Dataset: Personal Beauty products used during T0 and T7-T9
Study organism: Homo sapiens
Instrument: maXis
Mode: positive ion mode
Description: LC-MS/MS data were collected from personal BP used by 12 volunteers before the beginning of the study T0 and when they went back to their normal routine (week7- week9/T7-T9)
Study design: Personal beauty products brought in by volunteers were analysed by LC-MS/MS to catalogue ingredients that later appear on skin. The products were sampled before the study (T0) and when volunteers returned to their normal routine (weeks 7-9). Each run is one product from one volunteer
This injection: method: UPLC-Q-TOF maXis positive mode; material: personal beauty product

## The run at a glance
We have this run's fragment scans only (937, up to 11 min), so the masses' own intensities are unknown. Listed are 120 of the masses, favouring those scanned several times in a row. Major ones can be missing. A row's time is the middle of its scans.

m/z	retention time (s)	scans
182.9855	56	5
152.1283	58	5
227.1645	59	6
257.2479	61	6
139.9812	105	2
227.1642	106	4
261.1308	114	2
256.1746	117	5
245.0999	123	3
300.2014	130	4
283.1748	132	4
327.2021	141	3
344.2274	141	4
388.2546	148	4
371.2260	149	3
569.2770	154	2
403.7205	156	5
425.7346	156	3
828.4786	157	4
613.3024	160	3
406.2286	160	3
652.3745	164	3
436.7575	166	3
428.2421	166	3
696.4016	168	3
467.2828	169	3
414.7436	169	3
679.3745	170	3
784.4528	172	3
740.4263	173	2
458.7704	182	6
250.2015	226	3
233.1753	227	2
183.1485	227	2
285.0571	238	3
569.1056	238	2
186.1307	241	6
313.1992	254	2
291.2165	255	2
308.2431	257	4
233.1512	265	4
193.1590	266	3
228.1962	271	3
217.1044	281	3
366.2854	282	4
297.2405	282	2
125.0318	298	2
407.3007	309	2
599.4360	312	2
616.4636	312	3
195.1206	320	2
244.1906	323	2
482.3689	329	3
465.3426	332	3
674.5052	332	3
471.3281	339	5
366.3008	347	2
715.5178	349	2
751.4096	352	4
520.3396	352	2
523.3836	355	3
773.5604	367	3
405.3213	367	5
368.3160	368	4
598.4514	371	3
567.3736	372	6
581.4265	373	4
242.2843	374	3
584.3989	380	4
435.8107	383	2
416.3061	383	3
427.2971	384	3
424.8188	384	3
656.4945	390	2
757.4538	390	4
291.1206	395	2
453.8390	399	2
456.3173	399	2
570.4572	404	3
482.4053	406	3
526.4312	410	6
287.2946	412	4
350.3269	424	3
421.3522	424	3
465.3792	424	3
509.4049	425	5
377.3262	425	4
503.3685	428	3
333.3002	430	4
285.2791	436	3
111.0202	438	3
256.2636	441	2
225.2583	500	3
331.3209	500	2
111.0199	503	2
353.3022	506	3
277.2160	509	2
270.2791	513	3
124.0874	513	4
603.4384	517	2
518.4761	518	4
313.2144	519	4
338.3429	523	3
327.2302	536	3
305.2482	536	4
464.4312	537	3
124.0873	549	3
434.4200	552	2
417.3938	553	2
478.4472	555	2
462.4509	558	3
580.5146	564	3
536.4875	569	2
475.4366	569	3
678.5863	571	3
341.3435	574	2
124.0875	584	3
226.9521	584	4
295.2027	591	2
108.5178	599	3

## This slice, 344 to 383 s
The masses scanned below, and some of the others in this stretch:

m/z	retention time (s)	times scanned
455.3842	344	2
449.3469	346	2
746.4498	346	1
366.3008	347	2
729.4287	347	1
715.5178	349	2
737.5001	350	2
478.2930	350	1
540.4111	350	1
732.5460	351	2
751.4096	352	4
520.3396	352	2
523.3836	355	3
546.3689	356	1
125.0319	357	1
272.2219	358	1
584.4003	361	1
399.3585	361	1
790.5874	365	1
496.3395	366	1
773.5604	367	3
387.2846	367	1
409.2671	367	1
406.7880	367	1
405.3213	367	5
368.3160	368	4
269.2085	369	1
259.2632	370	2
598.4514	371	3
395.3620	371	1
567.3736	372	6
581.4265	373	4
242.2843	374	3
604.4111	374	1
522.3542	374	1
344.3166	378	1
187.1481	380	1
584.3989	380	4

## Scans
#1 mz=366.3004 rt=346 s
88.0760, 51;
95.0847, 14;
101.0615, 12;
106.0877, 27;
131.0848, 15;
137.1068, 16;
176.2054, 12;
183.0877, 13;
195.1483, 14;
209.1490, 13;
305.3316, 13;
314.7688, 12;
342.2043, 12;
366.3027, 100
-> Probably FA 18:3 amide of diethanolamine, C22H39NO3, as [M+H]+.

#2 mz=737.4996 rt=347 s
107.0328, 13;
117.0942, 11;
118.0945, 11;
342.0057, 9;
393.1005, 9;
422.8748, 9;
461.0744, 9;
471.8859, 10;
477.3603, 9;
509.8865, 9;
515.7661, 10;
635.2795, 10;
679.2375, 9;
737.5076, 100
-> Small ions: 107.0328 C3H7O4+.

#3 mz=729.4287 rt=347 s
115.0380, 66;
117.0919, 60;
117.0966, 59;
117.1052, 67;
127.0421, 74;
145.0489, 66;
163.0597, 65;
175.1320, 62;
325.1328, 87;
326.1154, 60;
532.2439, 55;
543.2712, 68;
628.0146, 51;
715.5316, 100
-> Small ions: 117.0919 C6H13O2+.

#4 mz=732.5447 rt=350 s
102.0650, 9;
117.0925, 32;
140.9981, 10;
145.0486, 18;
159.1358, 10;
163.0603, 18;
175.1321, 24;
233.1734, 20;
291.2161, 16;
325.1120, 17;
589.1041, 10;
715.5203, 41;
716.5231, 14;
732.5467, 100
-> [M+NH4]+ of C36H74O13; a weak lead is PPG (12), CC(O)COC(C)COC(C)COC(C)COC(C)COC(C)COC(C)COC(C)COC(C)COC(C)COC(C)COC(C)CO or something close to it.

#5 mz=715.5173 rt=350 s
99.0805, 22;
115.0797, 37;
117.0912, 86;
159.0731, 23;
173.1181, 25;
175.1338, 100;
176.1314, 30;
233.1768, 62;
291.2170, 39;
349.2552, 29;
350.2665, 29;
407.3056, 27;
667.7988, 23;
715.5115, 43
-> Appears at about the same time as scan 4, and together they fit one molecule, C36H74O13, as [M+NH4]+ there and [M+H]+ here. [M+H]+ of C36H74O13; best candidate, uncertain: PPG (12), CC(O)COC(C)COC(C)COC(C)COC(C)COC(C)COC(C)COC(C)COC(C)COC(C)COC(C)COC(C)CO.

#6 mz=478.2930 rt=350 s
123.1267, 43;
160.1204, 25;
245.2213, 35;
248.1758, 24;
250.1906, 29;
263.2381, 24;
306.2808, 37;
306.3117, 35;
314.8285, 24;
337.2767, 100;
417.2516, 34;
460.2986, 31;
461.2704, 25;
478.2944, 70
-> [M+H]+ of LPE 18:2, C23H44NO7P (rule-based lipid annotation). Double-bond position and branching are not determined.
Peaks: 263.2381 C18H31O+; 306.2808 C20H36NO+; 478.2944 precursor

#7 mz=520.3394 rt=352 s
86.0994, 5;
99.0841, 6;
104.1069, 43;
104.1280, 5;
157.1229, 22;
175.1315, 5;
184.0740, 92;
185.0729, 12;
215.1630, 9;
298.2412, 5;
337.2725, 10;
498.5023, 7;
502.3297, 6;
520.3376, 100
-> lysophosphatidylcholine; LPC 18:2; C26H50NO7P; [M+H]+.
Peaks: 104.1069 C5H14NO+; 157.1229 C9H17O2+; 175.1315 C9H19O3+; 215.1630 C12H23O3+; 337.2725 C21H37O3+; 502.3297 C26H49NO6P+ (loss of H2O); 520.3376 precursor

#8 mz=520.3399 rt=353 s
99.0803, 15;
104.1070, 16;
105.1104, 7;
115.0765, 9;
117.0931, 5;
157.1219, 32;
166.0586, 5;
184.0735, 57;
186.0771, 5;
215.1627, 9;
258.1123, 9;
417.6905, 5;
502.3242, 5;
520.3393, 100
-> [M+H]+ of LPC 18:2, C26H50NO7P (rule-based lipid annotation).
Peaks: 99.0803 C6H11O+; 104.1070 C5H14NO+; 115.0765 C6H11O2+; 157.1219 C9H17O2+; 184.0735 C5H15NO4P+; 215.1627 C12H23O3+; 258.1123 C15H16NO3+; 502.3242 C26H49NO6P+ (loss of H2O); 520.3393 precursor

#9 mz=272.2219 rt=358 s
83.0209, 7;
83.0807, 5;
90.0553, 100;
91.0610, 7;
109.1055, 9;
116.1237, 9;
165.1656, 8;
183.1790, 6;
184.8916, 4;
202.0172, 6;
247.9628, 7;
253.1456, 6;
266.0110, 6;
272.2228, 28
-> Likely formula C15H29NO3 ([M+H]+, ion C15H30NO3+). Estimated probability 0.88. Class: Carboxylic acids and derivatives.
Peaks: 90.0553 C3H8NO2+; 272.2228 precursor
Possible structures for C15H29NO3 [M+H]+ (probability): 2-(dodecanoylamino)propanoic acid, CCCCCCCCCCCC(=O)NC(C)C(=O)O, p=0.08; N-Dodecanoyl-N-methylglycine, CCCCCCCCCCCC(=O)N(C)CC(=O)O, p=0.07; something else, p=0.85

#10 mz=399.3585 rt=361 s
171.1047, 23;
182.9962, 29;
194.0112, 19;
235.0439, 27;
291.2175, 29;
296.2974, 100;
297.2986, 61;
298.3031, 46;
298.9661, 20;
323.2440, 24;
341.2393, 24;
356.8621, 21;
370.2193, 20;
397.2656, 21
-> Tentative composition C23H47N2O3+. Much of the strong signal is not assigned to this ion.

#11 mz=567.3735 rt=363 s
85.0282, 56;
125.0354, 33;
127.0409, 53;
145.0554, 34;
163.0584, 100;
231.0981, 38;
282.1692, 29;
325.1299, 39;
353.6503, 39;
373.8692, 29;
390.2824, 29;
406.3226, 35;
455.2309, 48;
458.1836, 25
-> Ion formula C28H55O11+; adduct and structure open. A better scan would help confirm this. Much of the strong signal is not assigned to this ion.

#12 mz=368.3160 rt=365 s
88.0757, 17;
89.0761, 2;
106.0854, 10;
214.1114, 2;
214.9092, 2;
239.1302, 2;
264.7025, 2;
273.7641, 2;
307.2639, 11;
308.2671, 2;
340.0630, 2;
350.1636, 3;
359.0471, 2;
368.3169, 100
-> A weak lead: FA 18:2 amide of diethanolamine, C22H41NO3, [M+H]+. Estimated probability 0.57.
Peaks: 88.0757 C4H10NO+; 106.0854 C4H12NO2+; 307.2639 C20H35O2+ (loss of C2H7NO); 368.3169 precursor

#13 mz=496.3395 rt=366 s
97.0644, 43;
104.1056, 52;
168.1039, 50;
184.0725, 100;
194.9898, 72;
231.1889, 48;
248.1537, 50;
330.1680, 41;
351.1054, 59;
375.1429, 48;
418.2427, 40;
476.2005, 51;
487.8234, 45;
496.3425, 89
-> Lipid: LPC 16:0 (C24H50NO7P, [M+H]+). Branching and the place of the chain on the backbone are not determined.
Peaks: 97.0644 C6H9O+; 104.1056 C5H14NO+; 184.0725 C5H15NO4P+; 330.1680 C12H29NO7P+; 496.3425 precursor

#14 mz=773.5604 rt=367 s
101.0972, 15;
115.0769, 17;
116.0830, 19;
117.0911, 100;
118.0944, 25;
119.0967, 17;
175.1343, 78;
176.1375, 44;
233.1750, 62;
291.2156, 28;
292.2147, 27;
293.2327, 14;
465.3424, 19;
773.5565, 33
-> Tentative composition C39H81O14+.

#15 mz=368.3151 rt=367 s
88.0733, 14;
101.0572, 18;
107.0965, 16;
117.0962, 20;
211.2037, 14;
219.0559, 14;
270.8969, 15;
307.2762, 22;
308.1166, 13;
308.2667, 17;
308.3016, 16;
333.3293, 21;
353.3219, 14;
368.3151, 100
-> Tentative composition C22H42NO3+. A better scan would help confirm this. Much of the strong signal is not assigned to this ion.

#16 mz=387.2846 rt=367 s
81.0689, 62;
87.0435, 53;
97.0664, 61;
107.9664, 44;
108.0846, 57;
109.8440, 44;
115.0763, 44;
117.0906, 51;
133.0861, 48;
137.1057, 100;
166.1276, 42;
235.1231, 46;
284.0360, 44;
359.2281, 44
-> Small ions: 115.0763 C6H11O2+, 87.0435 C4H7O2+.

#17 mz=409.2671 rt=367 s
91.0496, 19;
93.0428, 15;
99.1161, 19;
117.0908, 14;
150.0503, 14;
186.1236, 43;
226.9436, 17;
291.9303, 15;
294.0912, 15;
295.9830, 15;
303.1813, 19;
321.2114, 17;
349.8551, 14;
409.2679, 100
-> Small ions: 99.1161 C7H15+.

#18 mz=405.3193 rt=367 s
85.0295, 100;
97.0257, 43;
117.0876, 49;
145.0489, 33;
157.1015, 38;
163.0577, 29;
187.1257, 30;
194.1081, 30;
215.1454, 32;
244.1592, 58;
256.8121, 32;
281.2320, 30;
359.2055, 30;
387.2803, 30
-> Ion formula C22H45O6+; adduct and structure open. A better scan would help confirm this. Much of the strong signal is not assigned to this ion.

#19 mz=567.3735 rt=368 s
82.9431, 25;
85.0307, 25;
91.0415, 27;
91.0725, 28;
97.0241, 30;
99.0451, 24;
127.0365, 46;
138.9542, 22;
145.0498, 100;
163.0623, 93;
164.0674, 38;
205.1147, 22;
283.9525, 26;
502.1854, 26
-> Ion formula C28H55O11+; adduct and structure open. A better scan would help confirm this. Much of the strong signal is not assigned to this ion.

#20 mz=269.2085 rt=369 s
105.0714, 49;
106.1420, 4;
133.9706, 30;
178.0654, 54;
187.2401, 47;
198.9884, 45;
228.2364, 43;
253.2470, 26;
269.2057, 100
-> Ion formula C14H30NaO3+; adduct and structure open. Another ion of the same compound would help confirm this. Much of the strong signal is not assigned to this ion.

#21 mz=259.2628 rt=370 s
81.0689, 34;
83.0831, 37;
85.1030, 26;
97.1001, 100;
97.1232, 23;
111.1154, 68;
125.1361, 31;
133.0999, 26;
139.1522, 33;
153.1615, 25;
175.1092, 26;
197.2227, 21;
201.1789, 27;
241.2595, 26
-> Tentative composition C16H35O2+. Much of the strong signal is not assigned to this ion.

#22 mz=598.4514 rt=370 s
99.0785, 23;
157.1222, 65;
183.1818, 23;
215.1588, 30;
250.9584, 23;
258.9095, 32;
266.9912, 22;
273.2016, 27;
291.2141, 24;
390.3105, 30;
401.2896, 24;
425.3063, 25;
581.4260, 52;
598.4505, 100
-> Tentative composition C30H64NO10+. Another ion of the same compound would help confirm this. Much of the strong signal is not assigned to this ion.

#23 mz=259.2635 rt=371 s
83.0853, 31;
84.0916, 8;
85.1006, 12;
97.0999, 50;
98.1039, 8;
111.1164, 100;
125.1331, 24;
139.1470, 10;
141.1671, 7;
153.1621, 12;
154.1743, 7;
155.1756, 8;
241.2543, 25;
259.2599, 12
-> Likely formula C16H34O2 ([M+H]+, ion C16H35O2+). Estimated probability 0.74.
Peaks: 83.0853 C6H11+; 85.1006 C6H13+; 97.0999 C7H13+; 111.1164 C8H15+; 125.1331 C9H17+; 139.1470 C10H19+; 241.2543 C16H33O+ (loss of H2O); 259.2599 precursor
Possible structures for C16H34O2 [M+H]+ (probability): hexadecane-4,13-diol, CCCC(O)CCCCCCCCC(O)CCC, p=0.04; hexadecane-1,9-diol, CCCCCCCC(O)CCCCCCCCO (in silico), p=0.03; hexadecane-1,6-diol, CCCCCCCCCCC(O)CCCCCO (in silico), p=0.03; hexadecane-1,2-diol, CCCCCCCCCCCCCCC(O)CO, p=0.03; something else, p=0.87

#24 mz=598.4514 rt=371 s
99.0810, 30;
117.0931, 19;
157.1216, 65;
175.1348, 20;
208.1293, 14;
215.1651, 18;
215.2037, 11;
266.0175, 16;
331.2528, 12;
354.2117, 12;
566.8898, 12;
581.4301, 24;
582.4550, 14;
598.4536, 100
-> Tentative composition C30H64NO10+. Another ion of the same compound would help confirm this.

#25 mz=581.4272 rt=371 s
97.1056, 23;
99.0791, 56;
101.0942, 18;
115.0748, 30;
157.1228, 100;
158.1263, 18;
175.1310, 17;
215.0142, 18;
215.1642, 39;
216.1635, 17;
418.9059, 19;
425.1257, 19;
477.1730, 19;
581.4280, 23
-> Tentative composition C30H61O10+. Much of the strong signal is not assigned to this ion.

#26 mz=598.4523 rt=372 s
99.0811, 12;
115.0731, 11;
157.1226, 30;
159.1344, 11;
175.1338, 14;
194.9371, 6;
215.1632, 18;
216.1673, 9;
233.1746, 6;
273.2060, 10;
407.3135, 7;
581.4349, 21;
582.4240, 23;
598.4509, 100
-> Tentative composition C30H64NO10+. Another ion of the same compound would help confirm this. Estimated probability 0.88.
Peaks: 99.0811 C6H11O+; 157.1226 C9H17O2+; 175.1338 C9H19O3+; 215.1632 C12H23O3+; 233.1746 C12H25O4+; 273.2060 C15H29O4+; 582.4240 C29H60NO10+ (loss of CH4); 598.4509 precursor

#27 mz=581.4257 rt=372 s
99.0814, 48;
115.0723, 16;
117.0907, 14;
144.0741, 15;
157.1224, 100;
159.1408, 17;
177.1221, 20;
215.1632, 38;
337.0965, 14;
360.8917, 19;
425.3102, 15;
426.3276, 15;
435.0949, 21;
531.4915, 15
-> Tentative composition C30H61O10+. Much of the strong signal is not assigned to this ion.

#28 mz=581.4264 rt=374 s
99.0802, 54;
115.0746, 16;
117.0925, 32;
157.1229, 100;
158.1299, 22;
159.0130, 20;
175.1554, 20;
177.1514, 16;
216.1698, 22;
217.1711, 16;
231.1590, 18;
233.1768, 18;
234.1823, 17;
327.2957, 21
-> Tentative composition C30H61O10+.

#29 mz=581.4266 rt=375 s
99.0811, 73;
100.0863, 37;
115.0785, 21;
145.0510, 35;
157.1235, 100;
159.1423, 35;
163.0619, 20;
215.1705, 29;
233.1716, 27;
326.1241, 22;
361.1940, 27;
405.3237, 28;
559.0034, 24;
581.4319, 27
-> Ion formula C30H61O10+; adduct and structure open. A better scan would help confirm this. Much of the strong signal is not assigned to this ion.

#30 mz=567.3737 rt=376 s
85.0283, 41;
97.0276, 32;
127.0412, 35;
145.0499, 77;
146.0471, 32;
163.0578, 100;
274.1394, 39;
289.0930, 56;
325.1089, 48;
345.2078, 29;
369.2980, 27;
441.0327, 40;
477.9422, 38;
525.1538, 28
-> Tentative composition C28H55O11+. Much of the strong signal is not assigned to this ion.

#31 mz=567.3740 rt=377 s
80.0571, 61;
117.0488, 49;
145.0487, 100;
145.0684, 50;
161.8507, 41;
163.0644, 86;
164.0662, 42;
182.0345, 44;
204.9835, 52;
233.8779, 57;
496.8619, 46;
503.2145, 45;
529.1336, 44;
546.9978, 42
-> Ion formula C28H55O11+; adduct and structure open. A better scan would help confirm this. Much of the strong signal is not assigned to this ion.

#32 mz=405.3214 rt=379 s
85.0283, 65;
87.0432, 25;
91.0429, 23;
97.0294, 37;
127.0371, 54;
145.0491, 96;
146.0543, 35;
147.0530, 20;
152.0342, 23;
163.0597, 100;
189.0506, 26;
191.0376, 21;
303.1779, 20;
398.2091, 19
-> Tentative composition C22H45O6+.

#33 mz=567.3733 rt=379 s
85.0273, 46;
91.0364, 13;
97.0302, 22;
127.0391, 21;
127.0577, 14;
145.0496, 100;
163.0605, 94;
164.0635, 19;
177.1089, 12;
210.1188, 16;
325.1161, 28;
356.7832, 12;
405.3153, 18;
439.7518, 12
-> Likely formula C28H54O11 ([M+H]+, ion C28H55O11+). A better scan would help confirm this. Estimated probability 0.92.
Peaks: 85.0273 C4H5O2+; 127.0391 C6H7O3+; 145.0496 C6H9O4+; 163.0605 C6H11O5+
Possible structures for C28H54O11 [M+H]+ (probability): CCCCCCCCCCCCCCCCOC1OC(CO)C(OC2OC(CO)C(O)C(O)C2O)C(O)C1O, p=0.10; CCCCCCCCCCCCCCCCOC1OC(CO)C(O)C(O)C1OC1OC(CO)C(O)C(O)C1O, p=0.08; something else, p=0.82

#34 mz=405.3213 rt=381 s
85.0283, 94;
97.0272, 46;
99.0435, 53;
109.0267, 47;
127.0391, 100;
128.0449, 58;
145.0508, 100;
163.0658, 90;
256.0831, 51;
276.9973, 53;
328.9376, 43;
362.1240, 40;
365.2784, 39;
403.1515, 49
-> Tentative composition C22H45O6+. A better scan would help confirm this. Much of the strong signal is not assigned to this ion.

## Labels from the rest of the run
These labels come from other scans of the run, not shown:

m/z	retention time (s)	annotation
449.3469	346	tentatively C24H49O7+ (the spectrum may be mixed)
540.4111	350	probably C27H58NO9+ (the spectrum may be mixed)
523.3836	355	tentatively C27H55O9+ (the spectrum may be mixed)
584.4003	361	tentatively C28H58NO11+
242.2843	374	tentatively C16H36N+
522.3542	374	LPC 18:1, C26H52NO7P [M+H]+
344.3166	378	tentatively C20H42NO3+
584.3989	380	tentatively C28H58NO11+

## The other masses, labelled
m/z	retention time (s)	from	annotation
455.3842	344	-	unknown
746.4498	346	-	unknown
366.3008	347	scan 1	likely FA 18:3 amide of diethanolamine, C22H39NO3 [M+H]+
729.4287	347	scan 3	unknown
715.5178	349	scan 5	tentatively PPG (12), C36H74O13 [M+H]+, usually a lab contaminant
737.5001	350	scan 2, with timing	probably [M+Na]+ of the molecule that gives 715.5178 (tentatively PPG (12)), usually a lab contaminant
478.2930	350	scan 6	LPE 18:2, C23H44NO7P [M+H]+
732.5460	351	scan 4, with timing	probably [M+NH4]+ of the molecule that gives 715.5178 (tentatively PPG (12)), usually a lab contaminant
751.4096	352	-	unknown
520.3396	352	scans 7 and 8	LPC 18:2, C26H50NO7P [M+H]+
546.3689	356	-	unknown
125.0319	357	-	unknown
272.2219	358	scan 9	probably C15H29NO3 [M+H]+
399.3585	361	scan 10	tentatively C23H47N2O3+ (the spectrum may be mixed)
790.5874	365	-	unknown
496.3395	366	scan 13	LPC 16:0, C24H50NO7P [M+H]+
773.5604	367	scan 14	tentatively C39H81O14+
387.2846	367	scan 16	unknown
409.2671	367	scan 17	unknown
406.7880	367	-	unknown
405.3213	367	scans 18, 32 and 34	probably C22H45O6+ (the spectrum may be mixed)
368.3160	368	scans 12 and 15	tentatively FA 18:2 amide of diethanolamine, C22H41NO3 [M+H]+, usually a lab contaminant
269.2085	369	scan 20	probably C14H30NaO3+ (the spectrum may be mixed)
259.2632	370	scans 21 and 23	probably C16H34O2 [M+H]+
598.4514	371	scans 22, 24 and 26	tentatively C30H64NO10+ (the spectrum may be mixed)
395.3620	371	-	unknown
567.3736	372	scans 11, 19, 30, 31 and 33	probably C28H54O11 [M+H]+
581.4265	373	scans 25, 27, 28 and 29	tentatively C30H61O10+ (the spectrum may be mixed)
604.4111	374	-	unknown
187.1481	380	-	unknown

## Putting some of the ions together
- At 349 s, 3 masses probably come from one molecule, tentatively PPG (12) (C36H74O13), usually a lab contaminant: 715.5178 [M+H]+, 737.5001 [M+Na]+ and 732.5460 [M+NH4]+.